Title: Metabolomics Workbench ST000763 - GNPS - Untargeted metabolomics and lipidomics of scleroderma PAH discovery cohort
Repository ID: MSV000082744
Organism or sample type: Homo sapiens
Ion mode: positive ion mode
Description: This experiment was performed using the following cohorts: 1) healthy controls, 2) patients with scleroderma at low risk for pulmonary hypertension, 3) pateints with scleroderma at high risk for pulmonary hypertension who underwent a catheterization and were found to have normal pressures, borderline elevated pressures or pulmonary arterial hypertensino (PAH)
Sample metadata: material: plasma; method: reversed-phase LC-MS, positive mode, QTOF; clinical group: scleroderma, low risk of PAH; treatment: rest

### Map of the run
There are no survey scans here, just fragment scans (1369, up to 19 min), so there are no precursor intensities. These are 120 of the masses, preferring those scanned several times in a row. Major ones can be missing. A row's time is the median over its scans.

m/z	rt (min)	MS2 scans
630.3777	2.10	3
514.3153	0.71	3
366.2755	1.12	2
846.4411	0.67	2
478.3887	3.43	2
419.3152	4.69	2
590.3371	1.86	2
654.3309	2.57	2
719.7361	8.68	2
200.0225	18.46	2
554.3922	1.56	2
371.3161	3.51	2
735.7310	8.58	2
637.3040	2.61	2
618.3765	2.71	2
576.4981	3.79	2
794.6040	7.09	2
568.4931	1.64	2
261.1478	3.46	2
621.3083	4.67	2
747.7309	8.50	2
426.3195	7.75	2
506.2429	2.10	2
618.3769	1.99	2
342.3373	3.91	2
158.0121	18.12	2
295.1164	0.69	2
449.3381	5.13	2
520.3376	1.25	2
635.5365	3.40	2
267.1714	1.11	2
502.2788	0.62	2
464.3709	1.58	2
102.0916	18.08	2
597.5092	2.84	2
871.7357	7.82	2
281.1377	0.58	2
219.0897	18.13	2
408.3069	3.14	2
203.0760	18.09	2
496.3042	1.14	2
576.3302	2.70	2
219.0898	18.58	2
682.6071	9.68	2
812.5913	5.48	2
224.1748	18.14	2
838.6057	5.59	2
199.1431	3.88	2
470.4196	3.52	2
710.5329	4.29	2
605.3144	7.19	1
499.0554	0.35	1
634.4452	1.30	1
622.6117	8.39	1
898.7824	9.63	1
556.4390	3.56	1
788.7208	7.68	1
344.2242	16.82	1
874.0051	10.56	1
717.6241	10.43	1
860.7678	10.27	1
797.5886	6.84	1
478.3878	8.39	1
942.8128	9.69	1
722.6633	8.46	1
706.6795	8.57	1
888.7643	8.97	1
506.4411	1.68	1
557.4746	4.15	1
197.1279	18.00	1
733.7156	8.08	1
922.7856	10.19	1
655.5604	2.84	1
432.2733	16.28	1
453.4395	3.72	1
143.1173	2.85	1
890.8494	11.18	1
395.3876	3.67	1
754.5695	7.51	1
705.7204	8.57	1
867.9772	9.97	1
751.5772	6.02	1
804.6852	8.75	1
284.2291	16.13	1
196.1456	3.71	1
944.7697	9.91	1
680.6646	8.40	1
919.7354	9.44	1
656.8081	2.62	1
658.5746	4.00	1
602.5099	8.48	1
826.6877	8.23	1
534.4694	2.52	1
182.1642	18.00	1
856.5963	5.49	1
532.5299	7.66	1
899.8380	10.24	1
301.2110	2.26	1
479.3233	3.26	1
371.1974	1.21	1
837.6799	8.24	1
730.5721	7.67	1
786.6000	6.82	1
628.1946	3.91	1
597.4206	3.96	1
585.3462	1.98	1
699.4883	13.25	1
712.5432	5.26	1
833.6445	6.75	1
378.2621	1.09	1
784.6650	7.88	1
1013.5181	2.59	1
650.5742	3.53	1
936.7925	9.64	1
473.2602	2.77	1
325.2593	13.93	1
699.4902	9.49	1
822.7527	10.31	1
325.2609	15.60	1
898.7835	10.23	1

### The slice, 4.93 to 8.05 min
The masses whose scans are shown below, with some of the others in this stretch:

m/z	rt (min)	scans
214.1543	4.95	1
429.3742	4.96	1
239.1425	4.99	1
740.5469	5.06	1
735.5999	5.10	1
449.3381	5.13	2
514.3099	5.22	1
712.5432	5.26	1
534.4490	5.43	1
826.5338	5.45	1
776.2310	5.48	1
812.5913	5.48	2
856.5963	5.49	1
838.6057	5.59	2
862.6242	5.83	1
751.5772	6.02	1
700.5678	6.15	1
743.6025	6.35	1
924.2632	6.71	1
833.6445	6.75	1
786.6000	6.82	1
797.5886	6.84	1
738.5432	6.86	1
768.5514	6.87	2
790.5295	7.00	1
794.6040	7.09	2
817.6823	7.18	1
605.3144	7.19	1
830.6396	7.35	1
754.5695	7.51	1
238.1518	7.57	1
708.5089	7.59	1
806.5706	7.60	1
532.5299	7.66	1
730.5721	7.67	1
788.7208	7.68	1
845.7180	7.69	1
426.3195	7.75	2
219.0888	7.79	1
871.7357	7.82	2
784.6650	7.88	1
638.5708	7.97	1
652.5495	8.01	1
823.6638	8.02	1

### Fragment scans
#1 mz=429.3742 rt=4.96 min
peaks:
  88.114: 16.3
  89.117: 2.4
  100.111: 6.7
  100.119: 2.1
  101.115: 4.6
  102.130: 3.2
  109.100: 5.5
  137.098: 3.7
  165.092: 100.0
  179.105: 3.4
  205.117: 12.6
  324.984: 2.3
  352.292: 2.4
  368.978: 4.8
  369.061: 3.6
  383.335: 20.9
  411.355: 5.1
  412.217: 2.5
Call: Mass differences fit C2H6O to 383.335. Fragments with one fitting formula: 165.092 C10H13O2+, 100.111 C6H14N+.

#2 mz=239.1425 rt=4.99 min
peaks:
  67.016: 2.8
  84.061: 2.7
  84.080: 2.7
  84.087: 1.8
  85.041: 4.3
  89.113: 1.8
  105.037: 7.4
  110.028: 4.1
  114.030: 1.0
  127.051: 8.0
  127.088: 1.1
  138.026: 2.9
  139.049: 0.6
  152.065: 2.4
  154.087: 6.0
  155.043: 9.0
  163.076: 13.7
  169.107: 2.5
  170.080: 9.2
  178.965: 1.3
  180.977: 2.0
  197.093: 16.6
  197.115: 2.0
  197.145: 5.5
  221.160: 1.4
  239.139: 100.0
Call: No annotation.

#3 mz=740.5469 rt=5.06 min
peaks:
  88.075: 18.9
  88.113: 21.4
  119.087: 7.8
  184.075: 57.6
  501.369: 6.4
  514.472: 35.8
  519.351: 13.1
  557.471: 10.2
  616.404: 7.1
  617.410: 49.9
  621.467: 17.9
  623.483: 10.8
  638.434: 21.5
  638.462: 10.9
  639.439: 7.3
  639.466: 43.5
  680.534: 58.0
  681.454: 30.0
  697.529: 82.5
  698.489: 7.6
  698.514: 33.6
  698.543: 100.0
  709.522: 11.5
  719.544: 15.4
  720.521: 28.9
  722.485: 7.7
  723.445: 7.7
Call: Ranked ion formulas (unconfirmed): C38H79NO10P+ 0.13. Fragments with one fitting formula: 119.087 C9H11+, 88.113 C5H14N+, 88.075 C4H10NO+.

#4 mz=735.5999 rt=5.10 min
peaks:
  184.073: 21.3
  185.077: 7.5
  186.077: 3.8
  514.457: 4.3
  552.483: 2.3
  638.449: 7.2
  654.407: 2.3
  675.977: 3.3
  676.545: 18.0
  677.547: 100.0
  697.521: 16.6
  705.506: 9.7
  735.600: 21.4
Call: Tentative composition C40H84N2O7P+.
Assigned peaks: 184.073 C5H15NO4P+; 677.547 C38H78O7P+ (C2H6N2 lost); 735.600 precursor

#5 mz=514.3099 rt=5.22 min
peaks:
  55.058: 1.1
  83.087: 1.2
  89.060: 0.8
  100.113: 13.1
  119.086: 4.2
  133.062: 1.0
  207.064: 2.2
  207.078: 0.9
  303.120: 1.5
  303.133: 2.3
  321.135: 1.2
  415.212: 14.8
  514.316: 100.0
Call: Fragments with one fitting formula: 119.086 C9H11+, 100.113 C6H14N+, 89.060 C4H9O2+.

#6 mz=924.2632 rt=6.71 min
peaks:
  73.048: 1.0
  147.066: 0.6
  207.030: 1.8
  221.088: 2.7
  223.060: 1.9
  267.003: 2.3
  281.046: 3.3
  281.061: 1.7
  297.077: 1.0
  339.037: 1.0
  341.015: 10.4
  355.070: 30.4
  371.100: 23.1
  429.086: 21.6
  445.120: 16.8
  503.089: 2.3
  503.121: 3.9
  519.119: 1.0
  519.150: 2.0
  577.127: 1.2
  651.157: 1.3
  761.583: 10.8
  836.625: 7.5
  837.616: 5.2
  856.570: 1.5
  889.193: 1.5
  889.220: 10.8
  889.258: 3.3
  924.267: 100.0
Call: Reads as siloxane background ion.

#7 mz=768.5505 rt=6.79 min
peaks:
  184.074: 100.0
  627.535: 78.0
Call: Tentative composition C43H79NO8P+.
Assigned peaks: 184.074 C5H15NO4P+; 627.535 C41H71O4+ (C2H8NO4P lost)

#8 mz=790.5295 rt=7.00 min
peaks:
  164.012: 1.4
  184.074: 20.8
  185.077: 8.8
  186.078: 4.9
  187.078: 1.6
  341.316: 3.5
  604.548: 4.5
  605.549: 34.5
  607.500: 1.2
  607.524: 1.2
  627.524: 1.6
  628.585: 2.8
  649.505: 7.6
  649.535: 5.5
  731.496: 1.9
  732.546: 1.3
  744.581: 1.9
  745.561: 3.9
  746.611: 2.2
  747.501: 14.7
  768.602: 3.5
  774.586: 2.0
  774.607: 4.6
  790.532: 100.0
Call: Tentative composition C43H78NNaO8P+. Another ion of the same compound would help confirm this.
Assigned peaks: 731.496 C41H73NaO7P+ (C2H5NO lost); 790.532 precursor

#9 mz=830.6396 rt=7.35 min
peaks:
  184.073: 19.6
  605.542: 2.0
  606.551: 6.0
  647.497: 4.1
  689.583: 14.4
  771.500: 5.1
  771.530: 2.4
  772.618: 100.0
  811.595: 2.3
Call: Tentative composition C46H90N2O8P+. What was isolated is the M+1 isotope of that ion.

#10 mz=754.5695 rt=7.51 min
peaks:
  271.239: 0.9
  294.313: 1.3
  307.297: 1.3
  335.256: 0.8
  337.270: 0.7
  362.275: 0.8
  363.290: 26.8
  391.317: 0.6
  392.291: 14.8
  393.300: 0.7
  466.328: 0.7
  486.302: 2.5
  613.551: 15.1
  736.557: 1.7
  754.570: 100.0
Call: A weak lead: PE O-38:4, C43H80NO7P, [M+H]+.
Assigned peaks: 363.290 C23H39O3+; 392.291 C20H43NO4P+; 486.302 C25H45NO6P+; 754.570 precursor

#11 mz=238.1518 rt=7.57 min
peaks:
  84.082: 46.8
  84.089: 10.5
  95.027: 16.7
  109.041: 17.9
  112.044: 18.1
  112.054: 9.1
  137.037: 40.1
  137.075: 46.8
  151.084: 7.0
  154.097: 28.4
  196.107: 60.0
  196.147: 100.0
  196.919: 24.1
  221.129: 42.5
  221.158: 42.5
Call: Mass differences fit C3H6 to 196.107. Fragments with one fitting formula: 84.082 C5H10N+.

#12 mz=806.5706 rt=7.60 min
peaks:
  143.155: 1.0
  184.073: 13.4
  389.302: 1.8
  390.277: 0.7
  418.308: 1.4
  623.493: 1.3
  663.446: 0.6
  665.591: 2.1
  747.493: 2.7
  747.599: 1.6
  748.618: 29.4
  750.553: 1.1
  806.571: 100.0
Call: Tentative composition C46H81NO8P+. A better scan would help confirm this.

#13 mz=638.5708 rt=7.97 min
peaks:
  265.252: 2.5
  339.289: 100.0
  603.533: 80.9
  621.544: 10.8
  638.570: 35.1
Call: Likely formula C39H72O5 ([M+NH4]+, ion C39H76NO5+). Likely class: Glycerolipids.
Assigned peaks: 339.289 C21H39O3+; 603.533 C39H71O4+ (H2O + NH3 lost); 621.544 C39H73O5+ (NH3 lost); 638.570 precursor

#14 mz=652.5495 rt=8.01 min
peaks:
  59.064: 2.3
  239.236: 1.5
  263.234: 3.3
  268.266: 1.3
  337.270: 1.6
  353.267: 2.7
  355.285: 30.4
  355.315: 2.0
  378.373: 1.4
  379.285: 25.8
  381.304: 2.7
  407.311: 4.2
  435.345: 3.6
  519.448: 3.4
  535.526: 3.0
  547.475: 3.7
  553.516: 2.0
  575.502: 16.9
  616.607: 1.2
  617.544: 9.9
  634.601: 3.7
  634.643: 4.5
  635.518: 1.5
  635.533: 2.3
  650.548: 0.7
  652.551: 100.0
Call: Tentative composition C39H74NO6+.
Assigned peaks: 239.236 C16H31O+; 353.267 C21H37O4+; 355.285 C21H39O4+; 378.373 C25H48NO+; 379.285 C23H39O4+; 435.345 C27H47O4+; 553.516 C35H69O4+ (C4H5NO2 lost); 575.502 C37H67O4+ (C2H7NO2 lost)

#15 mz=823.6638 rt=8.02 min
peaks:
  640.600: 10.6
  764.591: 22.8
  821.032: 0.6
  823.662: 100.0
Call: Likely formula C46H93N2O6P ([M+Na]+, ion C46H93N2NaO6P+).
Assigned peaks: 764.591 C43H84NNaO6P+ (C3H9N lost); 823.662 precursor

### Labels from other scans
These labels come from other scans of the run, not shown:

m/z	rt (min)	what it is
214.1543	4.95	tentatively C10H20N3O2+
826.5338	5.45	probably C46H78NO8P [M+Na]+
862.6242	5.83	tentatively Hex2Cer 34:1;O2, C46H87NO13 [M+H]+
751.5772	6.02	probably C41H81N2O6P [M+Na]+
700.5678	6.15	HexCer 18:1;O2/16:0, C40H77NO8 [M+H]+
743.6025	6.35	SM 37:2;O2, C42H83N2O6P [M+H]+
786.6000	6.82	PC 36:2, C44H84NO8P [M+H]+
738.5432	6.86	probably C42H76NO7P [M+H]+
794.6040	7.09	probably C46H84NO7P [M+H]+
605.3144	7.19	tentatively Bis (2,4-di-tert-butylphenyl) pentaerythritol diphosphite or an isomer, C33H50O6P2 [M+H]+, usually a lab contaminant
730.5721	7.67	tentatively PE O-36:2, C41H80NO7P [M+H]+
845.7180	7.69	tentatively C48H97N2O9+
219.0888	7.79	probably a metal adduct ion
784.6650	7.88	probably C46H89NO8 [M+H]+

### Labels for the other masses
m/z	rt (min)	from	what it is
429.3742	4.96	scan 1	unknown
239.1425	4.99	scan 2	unknown
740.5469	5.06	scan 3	unknown
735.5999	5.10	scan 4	tentatively C40H84N2O7P+
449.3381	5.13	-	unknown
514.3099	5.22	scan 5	unknown
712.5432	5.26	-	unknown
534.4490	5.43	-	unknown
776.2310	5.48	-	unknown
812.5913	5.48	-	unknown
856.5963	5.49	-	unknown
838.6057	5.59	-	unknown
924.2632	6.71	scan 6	probably a siloxane background ion
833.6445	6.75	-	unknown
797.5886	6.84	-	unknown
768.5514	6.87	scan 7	tentatively C43H79NO8P+
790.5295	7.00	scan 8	tentatively C43H78NNaO8P+
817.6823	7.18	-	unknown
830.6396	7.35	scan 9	perhaps an isotope peak of C46H90N2O8P+
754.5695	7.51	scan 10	tentatively PE O-38:4, C43H80NO7P [M+H]+
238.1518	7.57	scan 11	unknown
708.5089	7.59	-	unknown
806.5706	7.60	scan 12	tentatively C46H81NO8P+
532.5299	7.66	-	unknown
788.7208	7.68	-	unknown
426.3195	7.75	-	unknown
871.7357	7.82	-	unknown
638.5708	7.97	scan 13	probably C39H72O5 [M+NH4]+
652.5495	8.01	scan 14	tentatively C39H74NO6+
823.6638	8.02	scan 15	probably C46H93N2O6P [M+Na]+